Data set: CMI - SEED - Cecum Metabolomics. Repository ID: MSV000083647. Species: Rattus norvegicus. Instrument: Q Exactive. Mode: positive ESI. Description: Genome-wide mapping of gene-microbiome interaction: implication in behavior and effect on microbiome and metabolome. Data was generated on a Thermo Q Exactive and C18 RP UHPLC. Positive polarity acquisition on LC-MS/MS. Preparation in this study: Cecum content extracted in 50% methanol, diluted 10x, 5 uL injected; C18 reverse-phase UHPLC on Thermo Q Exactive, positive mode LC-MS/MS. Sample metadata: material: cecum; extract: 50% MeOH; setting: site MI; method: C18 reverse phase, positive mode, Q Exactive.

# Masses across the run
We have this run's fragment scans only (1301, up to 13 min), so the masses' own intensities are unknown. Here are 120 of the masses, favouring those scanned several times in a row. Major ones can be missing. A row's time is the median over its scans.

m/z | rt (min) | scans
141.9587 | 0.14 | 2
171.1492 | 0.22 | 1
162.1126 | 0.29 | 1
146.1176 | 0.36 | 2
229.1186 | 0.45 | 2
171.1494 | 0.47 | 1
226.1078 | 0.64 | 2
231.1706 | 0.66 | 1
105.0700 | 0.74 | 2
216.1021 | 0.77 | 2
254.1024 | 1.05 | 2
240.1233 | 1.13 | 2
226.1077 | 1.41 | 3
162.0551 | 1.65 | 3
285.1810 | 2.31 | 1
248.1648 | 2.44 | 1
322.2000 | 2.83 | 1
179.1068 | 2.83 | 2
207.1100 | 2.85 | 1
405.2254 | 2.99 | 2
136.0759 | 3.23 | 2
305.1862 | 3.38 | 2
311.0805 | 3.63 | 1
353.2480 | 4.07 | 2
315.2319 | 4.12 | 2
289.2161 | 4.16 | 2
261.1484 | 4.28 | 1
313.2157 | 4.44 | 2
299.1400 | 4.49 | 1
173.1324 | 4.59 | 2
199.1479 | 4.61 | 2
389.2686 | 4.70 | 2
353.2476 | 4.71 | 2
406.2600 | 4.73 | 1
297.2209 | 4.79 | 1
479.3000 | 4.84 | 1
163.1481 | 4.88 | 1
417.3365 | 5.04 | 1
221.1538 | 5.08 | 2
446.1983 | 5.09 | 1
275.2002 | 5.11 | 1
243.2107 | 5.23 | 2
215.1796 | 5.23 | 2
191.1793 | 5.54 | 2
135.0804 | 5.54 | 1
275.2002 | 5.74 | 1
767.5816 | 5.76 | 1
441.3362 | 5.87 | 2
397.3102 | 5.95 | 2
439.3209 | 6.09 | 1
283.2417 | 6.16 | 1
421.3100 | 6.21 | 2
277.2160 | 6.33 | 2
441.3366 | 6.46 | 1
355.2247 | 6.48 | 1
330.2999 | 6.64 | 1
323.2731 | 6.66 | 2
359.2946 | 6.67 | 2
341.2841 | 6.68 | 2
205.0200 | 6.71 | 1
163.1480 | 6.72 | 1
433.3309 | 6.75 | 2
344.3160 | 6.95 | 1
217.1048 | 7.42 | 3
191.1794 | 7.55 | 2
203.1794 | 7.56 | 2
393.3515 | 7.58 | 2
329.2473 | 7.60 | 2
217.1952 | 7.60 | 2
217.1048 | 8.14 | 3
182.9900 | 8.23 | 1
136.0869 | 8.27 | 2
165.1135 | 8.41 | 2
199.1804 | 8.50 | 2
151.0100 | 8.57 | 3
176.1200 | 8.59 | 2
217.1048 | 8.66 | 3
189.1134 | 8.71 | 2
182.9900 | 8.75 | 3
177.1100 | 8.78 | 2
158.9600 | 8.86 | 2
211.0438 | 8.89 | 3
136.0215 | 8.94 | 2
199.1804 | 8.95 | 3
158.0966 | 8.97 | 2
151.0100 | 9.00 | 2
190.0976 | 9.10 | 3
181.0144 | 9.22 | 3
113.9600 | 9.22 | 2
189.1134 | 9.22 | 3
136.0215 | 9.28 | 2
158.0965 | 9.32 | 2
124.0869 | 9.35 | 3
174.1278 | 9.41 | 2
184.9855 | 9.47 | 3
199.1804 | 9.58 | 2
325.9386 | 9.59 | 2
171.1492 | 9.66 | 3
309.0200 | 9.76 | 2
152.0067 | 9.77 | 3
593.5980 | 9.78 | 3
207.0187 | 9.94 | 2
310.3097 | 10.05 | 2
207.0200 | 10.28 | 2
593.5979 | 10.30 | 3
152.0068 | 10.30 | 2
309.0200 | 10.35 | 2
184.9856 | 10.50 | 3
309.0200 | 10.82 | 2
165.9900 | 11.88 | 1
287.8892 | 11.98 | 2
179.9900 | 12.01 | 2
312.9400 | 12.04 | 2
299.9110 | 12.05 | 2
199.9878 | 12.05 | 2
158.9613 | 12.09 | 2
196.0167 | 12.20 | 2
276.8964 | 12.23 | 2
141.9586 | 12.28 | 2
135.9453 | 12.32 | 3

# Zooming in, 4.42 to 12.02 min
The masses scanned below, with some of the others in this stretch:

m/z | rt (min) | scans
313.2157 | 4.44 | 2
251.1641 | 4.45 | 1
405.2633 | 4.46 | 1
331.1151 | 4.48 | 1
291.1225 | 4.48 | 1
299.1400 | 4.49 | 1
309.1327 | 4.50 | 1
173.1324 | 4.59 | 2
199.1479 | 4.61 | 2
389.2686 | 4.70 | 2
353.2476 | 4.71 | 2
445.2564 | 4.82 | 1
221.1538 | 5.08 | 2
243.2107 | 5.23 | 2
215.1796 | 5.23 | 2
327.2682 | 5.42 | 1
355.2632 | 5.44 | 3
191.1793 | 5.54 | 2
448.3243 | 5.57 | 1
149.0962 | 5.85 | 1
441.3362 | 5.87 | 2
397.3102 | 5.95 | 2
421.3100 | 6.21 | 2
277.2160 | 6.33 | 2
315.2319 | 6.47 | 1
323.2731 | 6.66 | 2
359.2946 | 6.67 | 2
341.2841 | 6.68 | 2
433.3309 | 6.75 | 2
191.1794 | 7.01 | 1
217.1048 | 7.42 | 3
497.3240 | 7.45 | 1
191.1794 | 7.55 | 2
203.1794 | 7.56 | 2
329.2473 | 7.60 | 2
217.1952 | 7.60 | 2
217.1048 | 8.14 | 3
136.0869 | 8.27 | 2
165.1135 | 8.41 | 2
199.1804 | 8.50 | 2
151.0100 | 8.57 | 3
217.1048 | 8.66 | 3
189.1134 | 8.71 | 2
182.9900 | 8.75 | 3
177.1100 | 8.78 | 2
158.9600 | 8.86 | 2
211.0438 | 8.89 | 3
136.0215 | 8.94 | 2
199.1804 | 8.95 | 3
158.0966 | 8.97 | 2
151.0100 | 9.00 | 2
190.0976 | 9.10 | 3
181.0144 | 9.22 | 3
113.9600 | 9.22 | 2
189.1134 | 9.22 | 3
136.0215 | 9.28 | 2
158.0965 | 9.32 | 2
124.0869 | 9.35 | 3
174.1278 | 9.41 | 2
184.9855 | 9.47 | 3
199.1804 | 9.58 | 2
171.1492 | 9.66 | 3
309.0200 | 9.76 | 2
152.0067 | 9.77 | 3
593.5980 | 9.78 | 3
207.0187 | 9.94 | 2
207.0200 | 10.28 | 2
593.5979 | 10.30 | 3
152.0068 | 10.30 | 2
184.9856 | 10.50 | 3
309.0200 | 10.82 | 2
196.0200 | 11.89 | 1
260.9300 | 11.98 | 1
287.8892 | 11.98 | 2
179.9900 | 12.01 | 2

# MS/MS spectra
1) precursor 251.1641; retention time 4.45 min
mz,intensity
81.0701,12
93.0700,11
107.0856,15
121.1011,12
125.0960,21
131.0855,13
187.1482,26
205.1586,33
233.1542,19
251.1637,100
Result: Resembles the [M+H]+ spectrum of parthenolide (C=C1C(=O)OC2C1CCC(C)=CCCC1(C)OC21, m/z 249.1485); the precursor differs by +H2. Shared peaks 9, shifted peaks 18. Formula C15H22O3, [M+H]+. The link is tentative.
Assigned peaks: 81.0701 C6H9+ | 93.0700 C7H9+ | 107.0856 C8H11+ | 121.1011 C9H13+ | 125.0960 C8H13O+ | 131.0855 C10H11+ | 187.1482 C14H19+ (CH2O2 + H2O lost) | 205.1586 C14H21O+ (CH2O2 lost) | 233.1542 C15H21O2+ (H2O lost) | 251.1637 C15H23O3+ precursor

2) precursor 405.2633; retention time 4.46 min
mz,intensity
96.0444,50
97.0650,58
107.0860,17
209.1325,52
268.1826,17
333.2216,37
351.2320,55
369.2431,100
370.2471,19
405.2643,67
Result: [M+H]+ of C24H36O5; a weak lead is 7alpha,12alpha-dihydroxy-3-oxochol-4-en-24-oate, CC(CCC(=O)O)C1CCC2C3C(O)CC4=CC(=O)CCC4(C)C3CC(O)C12C or something close to it. Class: Steroids and steroid derivatives.
Structure candidates for C24H36O5 [M+H]+, most likely first: 7alpha,12alpha-dihydroxy-3-oxochol-4-en-24-oate, CC(CCC(=O)O)C1CCC2C3C(O)CC4=CC(=O)CCC4(C)C3CC(O)C12C, p=36% | 3alpha,12alpha-Dihydroxy-6-oxo-5beta-chol-7-en-24-oic Acid, CC(CCC(=O)O)C1CCC2C3=CC(=O)C4CC(O)CCC4(C)C3CC(O)C21C, p=12% | something else, p=52%
Assigned peaks: 97.0650 C6H9O+ | 107.0860 C8H11+ | 209.1325 C16H17+ | 268.1826 C19H24O+• | 333.2216 C24H29O+ | 351.2320 C24H31O2+ (3 H2O lost) | 369.2431 C24H33O3+ (2 H2O lost) | 405.2643 C24H37O5+ precursor

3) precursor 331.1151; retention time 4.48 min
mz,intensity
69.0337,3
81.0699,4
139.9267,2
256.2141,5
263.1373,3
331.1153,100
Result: Ion formula probably C16H20NaO6+. This ion alone may not settle the call.

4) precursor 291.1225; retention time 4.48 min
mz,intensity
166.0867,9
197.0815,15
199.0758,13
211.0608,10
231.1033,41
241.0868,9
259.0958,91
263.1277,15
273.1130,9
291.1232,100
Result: Ion formula C16H19O5+; adduct and structure open.
Assigned peaks: 197.0815 C10H13O4+ (C6H6O lost) | 199.0758 C13H11O2+ (C3H8O3 lost) | 211.0608 C10H11O5+ (C6H8 lost) | 241.0868 C15H13O3+ | 259.0958 C15H15O4+ (CH4O lost) | 263.1277 C15H19O4+ (CO lost) | 273.1130 C16H17O4+ (H2O lost) | 291.1232 C16H19O5+ precursor

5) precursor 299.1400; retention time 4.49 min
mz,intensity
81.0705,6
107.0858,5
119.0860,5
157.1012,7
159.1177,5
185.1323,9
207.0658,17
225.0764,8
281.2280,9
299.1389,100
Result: Ion formula probably C17H19N2O3+. This spectrum alone may not be enough to confirm it.

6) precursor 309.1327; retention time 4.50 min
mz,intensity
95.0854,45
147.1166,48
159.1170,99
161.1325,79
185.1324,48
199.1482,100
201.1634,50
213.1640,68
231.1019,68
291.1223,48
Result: Ion formula C16H21O6+; adduct and structure open.
Structure candidates for C16H20O6 [M+H]+, most likely first: COC1=C(OC)C(=O)C(CC=C(C)CCC(=O)O)=C(C)C1=O, p=9% | COc1c(O)c(C)c(C=CC2(C)CCC(=O)O2)c(O)c1OC, p=5% | something else, p=86%
Assigned peaks: 95.0854 C7H11+ | 147.1166 C11H15+ | 159.1170 C12H15+ | 161.1325 C12H17+ | 185.1324 C14H17+ | 231.1019 C14H15O3+ (C2H6O3 lost) | 291.1223 C16H19O5+ (H2O lost)

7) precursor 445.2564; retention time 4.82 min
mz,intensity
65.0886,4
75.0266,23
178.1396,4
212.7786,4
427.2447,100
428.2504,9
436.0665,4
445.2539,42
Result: C24H38NaO6+; most likely C24H38O6 as [M+Na]+. No structure assigned.
Assigned peaks: 427.2447 C24H36NaO5+ (H2O lost) | 445.2539 C24H38NaO6+ precursor

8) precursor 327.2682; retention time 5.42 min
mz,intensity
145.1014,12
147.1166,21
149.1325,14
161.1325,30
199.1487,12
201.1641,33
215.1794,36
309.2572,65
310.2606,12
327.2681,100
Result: Ion formula C23H35O+; adduct and structure open. Class: Steroids and steroid derivatives.
Structure candidates for C23H34O [M+H]+, most likely first: C=C1C=CCC23CCC4C(CCC5CC(O)CCC54C)C2CCC13, p=7% | C#CC(C)C1CCC2C3CC=C4CC(O)CCC4(C)C3CCC12C, p=6% | CC1CC(O)CC2CCC3=C4CCC5CCCCC5C4=CCC3C12, p=3% | something else, p=84%
Assigned peaks: 145.1014 C11H13+ | 147.1166 C11H15+ | 149.1325 C11H17+ | 161.1325 C12H17+ | 199.1487 C15H19+ | 201.1641 C15H21+ | 215.1794 C16H23+ | 309.2572 C23H33+ (H2O lost) | 327.2681 C23H35O+ precursor

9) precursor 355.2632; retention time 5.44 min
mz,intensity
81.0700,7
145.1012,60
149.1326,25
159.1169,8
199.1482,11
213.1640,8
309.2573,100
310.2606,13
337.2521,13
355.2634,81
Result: Ion formula C24H35O2+; adduct and structure open.
Assigned peaks: 81.0700 C6H9+ | 145.1012 C11H13+ | 149.1326 C11H17+ | 159.1169 C12H15+ | 199.1482 C15H19+ | 213.1640 C16H21+ | 309.2573 C23H33+ (CH2O2 lost) | 337.2521 C24H33O+ (H2O lost) | 355.2634 C24H35O2+ precursor

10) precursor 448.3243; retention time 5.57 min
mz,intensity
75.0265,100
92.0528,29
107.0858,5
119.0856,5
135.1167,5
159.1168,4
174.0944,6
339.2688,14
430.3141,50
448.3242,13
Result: Ion formula probably C27H46NO2S+.
Assigned peaks: 75.0265 C3H7S+ | 92.0528 C3H10NS+ | 107.0858 C8H11+ | 119.0856 C9H11+ | 135.1167 C10H15+ | 159.1168 C12H15+ | 174.0944 C8H16NOS+ | 339.2688 C24H35O+ | 430.3141 C27H44NOS+ (H2O lost) | 448.3242 C27H46NO2S+ precursor

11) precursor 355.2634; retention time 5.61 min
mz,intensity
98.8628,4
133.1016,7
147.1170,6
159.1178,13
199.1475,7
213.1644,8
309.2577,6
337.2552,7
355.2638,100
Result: Ion formula C24H35O2+; adduct and structure open.
Assigned peaks: 133.1016 C10H13+ | 147.1170 C11H15+ | 159.1178 C12H15+ | 199.1475 C15H19+ | 213.1644 C16H21+ | 309.2577 C23H33+ (CH2O2 lost) | 355.2638 C24H35O2+ precursor

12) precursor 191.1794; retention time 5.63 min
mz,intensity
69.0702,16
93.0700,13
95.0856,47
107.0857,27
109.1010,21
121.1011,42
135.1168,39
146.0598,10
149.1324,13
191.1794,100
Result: Ion formula C14H23+; adduct and structure open.
Assigned peaks: 69.0702 C5H9+ | 93.0700 C7H9+ (C7H14 lost) | 95.0856 C7H11+ (C7H12 lost) | 107.0857 C8H11+ (C6H12 lost) | 109.1010 C8H13+ (C6H10 lost) | 121.1011 C9H13+ (C5H10 lost) | 135.1168 C10H15+ (C4H8 lost) | 149.1324 C11H17+ (C3H6 lost) | 191.1794 C14H23+ precursor

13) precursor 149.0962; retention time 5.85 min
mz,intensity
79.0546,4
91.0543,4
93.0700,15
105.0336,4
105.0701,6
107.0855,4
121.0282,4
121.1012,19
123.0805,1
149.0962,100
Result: Ion formula C10H13O+; adduct and structure open.
Assigned peaks: 79.0546 C6H7+ (C4H6O lost) | 91.0543 C7H7+ (C3H6O lost) | 93.0700 C7H9+ (C3H4O lost) | 105.0336 C7H5O+ (C3H8 lost) | 105.0701 C8H9+ (C2H4O lost) | 107.0855 C8H11+ (C2H2O lost) | 121.1012 C9H13+ (CO lost) | 123.0805 C8H11O+ (C2H2 lost) | 149.0962 C10H13O+ precursor

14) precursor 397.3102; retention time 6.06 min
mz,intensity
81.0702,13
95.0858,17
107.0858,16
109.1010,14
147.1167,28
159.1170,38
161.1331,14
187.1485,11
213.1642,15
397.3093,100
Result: Ion formula C27H41O2+; adduct and structure open. Class: Steroids and steroid derivatives.
Assigned peaks: 81.0702 C6H9+ | 95.0858 C7H11+ | 107.0858 C8H11+ | 109.1010 C8H13+ | 147.1167 C11H15+ | 159.1170 C12H15+ | 161.1331 C12H17+ | 187.1485 C14H19+ | 213.1642 C16H21+ | 397.3093 C27H41O2+ precursor

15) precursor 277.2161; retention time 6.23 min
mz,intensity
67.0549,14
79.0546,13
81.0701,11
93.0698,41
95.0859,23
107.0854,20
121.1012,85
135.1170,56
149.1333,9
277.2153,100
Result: Ion formula C18H29O2+; adduct and structure open.
Assigned peaks: 67.0549 C5H7+ | 79.0546 C6H7+ | 81.0701 C6H9+ | 93.0698 C7H9+ | 95.0859 C7H11+ | 107.0854 C8H11+ | 121.1012 C9H13+ | 135.1170 C10H15+ | 149.1333 C11H17+ | 277.2153 C18H29O2+ precursor

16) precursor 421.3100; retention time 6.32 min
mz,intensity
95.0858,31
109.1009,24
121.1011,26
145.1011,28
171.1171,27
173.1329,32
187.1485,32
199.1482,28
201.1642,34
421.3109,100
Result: Ion formula C29H41O2+; adduct and structure open.
Assigned peaks: 95.0858 C7H11+ | 109.1009 C8H13+ | 121.1011 C9H13+ | 145.1011 C11H13+ | 171.1171 C13H15+ | 173.1329 C13H17+ | 187.1485 C14H19+ | 199.1482 C15H19+ | 201.1642 C15H21+ | 421.3109 C29H41O2+ precursor

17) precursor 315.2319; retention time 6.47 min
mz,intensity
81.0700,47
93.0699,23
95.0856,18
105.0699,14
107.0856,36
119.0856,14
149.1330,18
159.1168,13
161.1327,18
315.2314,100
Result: Ion formula C21H31O2+; adduct and structure open.
Assigned peaks: 81.0700 C6H9+ | 93.0699 C7H9+ | 95.0856 C7H11+ | 105.0699 C8H9+ | 107.0856 C8H11+ | 119.0856 C9H11+ | 149.1330 C11H17+ | 159.1168 C12H15+ | 161.1327 C12H17+ | 315.2314 C21H31O2+ precursor

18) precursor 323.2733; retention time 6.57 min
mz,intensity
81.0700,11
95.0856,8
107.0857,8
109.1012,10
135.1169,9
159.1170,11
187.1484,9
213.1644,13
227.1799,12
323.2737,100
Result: Ion formula C24H35+; adduct and structure open.
Assigned peaks: 81.0700 C6H9+ | 95.0856 C7H11+ | 107.0857 C8H11+ | 109.1012 C8H13+ | 135.1169 C10H15+ | 159.1170 C12H15+ | 187.1484 C14H19+ | 213.1644 C16H21+ | 227.1799 C17H23+ (C7H12 lost) | 323.2737 C24H35+ precursor

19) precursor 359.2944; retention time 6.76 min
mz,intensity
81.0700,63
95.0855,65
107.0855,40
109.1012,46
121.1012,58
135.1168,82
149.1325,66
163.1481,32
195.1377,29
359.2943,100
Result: Neutral formula C24H40O3 ([M+H-H2O]+); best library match Lithocholic acid, SMILES CC(CCC(=O)O)C1CCC2C3CCC4CC(O)CCC4(C)C3CCC12C.
Assigned peaks: 81.0700 C6H9+ | 95.0855 C7H11+ | 107.0855 C8H11+ | 109.1012 C8H13+ | 121.1012 C9H13+ | 135.1168 C10H15+ | 149.1325 C11H17+ | 163.1481 C12H19+ | 195.1377 C12H19O2+ | 359.2943 C24H39O2+ precursor

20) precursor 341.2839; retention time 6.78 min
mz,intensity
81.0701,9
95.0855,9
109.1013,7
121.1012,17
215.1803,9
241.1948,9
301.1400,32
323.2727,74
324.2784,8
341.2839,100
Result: Ion formula C24H37O+; adduct and structure open.
Structure candidates, most likely first: CC(CCC=O)C1CCC2C3CCC4CC(O)CCC4(C)C3=CCC12C as [M+H-H2O]+, p=4% | CC(=O)CCCC1CCC2C3CC=C4CC(O)CCC4(C)C3CCC12C as [M+H-H2O]+, p=3% | Lithocholic acid, CC(CCC(=O)O)C1CCC2C3CCC4CC(O)CCC4(C)C3CCC12C as [M+H-2H2O]+, p=3% | something else, p=90%
Assigned peaks: 81.0701 C6H9+ | 95.0855 C7H11+ | 109.1013 C8H13+ | 121.1012 C9H13+ | 215.1803 C16H23+ | 241.1948 C18H25+ | 323.2727 C24H35+ (H2O lost) | 341.2839 C24H37O+ precursor

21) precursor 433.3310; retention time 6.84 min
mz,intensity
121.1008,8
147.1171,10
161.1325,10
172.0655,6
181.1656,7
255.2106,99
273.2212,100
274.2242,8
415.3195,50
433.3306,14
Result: Ion formula C27H45O4+; adduct and structure open.
Assigned peaks: 121.1008 C9H13+ | 147.1171 C11H15+ | 161.1325 C12H17+ | 255.2106 C19H27+ | 273.2212 C19H29O+ | 415.3195 C27H43O3+ (H2O lost) | 433.3306 C27H45O4+ precursor

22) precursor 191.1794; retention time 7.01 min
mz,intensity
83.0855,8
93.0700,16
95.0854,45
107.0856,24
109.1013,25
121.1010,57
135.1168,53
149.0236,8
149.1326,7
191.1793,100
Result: Ion formula C14H23+; adduct and structure open.
Assigned peaks: 83.0855 C6H11+ | 93.0700 C7H9+ (C7H14 lost) | 95.0854 C7H11+ (C7H12 lost) | 107.0856 C8H11+ (C6H12 lost) | 109.1013 C8H13+ (C6H10 lost) | 121.1010 C9H13+ (C5H10 lost) | 135.1168 C10H15+ (C4H8 lost) | 149.1326 C11H17+ (C3H6 lost) | 191.1793 C14H23+ precursor

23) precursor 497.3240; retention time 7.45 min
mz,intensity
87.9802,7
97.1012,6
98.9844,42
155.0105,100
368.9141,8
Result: Probably LPG O-18:1, C24H49O8P, as [M+H]+.
Assigned peaks: 97.1012 C7H13+ | 98.9844 H4O4P+ | 155.0105 C3H8O5P+

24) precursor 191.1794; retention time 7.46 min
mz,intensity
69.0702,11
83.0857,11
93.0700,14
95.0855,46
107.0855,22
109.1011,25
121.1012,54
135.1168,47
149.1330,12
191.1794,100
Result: Ion formula C14H23+; adduct and structure open.
Assigned peaks: 69.0702 C5H9+ | 83.0857 C6H11+ | 93.0700 C7H9+ (C7H14 lost) | 95.0855 C7H11+ (C7H12 lost) | 107.0855 C8H11+ (C6H12 lost) | 109.1011 C8H13+ (C6H10 lost) | 121.1012 C9H13+ (C5H10 lost) | 135.1168 C10H15+ (C4H8 lost) | 149.1330 C11H17+ (C3H6 lost) | 191.1794 C14H23+ precursor

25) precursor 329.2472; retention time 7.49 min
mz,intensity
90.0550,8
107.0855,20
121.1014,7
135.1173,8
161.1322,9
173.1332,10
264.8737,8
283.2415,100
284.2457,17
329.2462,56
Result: Ion formula C22H33O2+; adduct and structure open.
Structure candidates for C22H32O2 [M+H]+, most likely first: CC(C(=O)O)=C1CCC2C3CCC4=CCCCC4(C)C3CCC12C, p=4% | CC=C1CCC2C3CC=C4CC(OC=O)CCC4(C)C3CCC12C (in silico), p=4% | C=CCC1(C(=O)O)CCCC2(C)C3CCC(C(C)C)=CC3=CCC12, p=4% | something else, p=88%
Assigned peaks: 107.0855 C8H11+ | 121.1014 C9H13+ | 135.1173 C10H15+ | 161.1322 C12H17+ | 173.1332 C13H17+ | 283.2415 C21H31+ (CH2O2 lost) | 329.2462 C22H33O2+ precursor

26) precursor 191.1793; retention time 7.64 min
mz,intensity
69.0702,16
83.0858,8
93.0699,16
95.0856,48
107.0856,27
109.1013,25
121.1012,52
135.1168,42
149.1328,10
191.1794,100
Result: Ion formula C14H23+; adduct and structure open.
Assigned peaks: 69.0702 C5H9+ | 83.0858 C6H11+ | 93.0699 C7H9+ (C7H14 lost) | 95.0856 C7H11+ (C7H12 lost) | 107.0856 C8H11+ (C6H12 lost) | 109.1013 C8H13+ (C6H10 lost) | 121.1012 C9H13+ (C5H10 lost) | 135.1168 C10H15+ (C4H8 lost) | 149.1328 C11H17+ (C3H6 lost) | 191.1794 C14H23+ precursor

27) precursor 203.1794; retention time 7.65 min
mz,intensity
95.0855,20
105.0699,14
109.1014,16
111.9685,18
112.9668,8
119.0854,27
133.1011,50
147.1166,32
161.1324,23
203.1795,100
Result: Ion formula C15H23+; adduct and structure open.
Assigned peaks: 95.0855 C7H11+ | 105.0699 C8H9+ (C7H14 lost) | 109.1014 C8H13+ (C7H10 lost) | 119.0854 C9H11+ (C6H12 lost) | 133.1011 C10H13+ (C5H10 lost) | 147.1166 C11H15+ (C4H8 lost) | 161.1324 C12H17+ (C3H6 lost) | 203.1795 C15H23+ precursor

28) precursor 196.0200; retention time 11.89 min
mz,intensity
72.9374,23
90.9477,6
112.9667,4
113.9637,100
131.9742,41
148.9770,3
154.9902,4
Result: Reads as inorganic or metal-containing ion.

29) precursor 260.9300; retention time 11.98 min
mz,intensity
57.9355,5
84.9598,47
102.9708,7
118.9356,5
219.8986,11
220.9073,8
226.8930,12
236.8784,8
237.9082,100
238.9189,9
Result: Reads as inorganic or metal-containing ion.

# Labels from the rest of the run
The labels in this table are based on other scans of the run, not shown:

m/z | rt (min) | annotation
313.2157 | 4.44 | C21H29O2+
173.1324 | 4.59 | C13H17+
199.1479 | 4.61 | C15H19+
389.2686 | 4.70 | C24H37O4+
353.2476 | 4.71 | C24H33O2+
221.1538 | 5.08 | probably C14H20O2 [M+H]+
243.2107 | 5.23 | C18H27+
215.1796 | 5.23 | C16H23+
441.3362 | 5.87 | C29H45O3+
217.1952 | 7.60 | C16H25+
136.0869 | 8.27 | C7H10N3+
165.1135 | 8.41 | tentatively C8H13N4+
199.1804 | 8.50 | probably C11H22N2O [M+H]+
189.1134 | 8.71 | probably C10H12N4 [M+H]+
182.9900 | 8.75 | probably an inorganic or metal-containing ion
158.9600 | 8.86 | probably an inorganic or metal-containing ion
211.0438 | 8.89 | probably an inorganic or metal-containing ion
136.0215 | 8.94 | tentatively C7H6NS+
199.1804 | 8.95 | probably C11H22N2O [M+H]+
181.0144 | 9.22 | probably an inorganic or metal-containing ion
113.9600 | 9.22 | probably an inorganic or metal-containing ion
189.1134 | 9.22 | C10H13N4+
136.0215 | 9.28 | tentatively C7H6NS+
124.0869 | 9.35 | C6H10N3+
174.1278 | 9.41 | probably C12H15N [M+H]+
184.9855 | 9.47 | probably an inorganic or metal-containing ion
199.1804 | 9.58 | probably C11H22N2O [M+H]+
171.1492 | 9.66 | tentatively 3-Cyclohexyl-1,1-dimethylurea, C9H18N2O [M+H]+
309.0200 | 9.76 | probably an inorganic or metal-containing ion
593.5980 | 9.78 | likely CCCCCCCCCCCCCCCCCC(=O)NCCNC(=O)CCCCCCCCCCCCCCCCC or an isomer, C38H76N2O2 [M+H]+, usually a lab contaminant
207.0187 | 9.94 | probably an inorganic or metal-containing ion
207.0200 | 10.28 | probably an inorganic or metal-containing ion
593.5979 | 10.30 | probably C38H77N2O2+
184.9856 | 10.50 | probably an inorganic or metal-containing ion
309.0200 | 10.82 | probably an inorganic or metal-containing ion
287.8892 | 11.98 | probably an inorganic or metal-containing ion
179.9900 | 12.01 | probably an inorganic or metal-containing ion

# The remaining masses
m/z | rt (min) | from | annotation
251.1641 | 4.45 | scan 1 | probably C15H22O3 [M+H]+
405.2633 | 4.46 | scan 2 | tentatively 7alpha,12alpha-dihydroxy-3-oxochol-4-en-24-oate or an isomer, C24H36O5 [M+H]+
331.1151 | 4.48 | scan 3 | tentatively C16H20NaO6+
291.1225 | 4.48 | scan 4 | C16H19O5+
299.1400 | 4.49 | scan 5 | tentatively C17H19N2O3+
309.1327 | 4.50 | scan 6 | C16H21O6+
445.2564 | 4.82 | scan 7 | probably C24H38O6 [M+Na]+
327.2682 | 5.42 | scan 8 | C23H35O+
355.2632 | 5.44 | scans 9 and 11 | C24H35O2+
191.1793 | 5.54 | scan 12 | C14H23+
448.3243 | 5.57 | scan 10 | tentatively C27H46NO2S+
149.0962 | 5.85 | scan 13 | C10H13O+
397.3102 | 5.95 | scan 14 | C27H41O2+
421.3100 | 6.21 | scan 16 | C29H41O2+
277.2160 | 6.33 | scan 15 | C18H29O2+
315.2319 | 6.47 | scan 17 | C21H31O2+
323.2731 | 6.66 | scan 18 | C24H35+
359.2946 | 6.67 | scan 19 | putatively Lithocholic acid, C24H40O3 [M+H-H2O]+
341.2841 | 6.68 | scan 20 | C24H37O+
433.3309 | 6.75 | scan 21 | C27H45O4+
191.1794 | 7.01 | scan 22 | C14H23+
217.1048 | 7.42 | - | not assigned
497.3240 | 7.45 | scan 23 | likely LPG O-18:1, C24H49O8P [M+H]+
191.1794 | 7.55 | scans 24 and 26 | C14H23+
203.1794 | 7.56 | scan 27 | C15H23+
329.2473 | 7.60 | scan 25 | C22H33O2+
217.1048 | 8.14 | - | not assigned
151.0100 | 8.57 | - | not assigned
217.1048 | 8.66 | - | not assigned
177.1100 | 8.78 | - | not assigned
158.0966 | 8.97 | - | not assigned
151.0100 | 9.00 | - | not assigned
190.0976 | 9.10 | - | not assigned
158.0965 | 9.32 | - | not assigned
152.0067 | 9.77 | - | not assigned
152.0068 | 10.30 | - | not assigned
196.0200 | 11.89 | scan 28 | probably an inorganic or metal-containing ion
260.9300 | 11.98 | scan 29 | probably an inorganic or metal-containing ion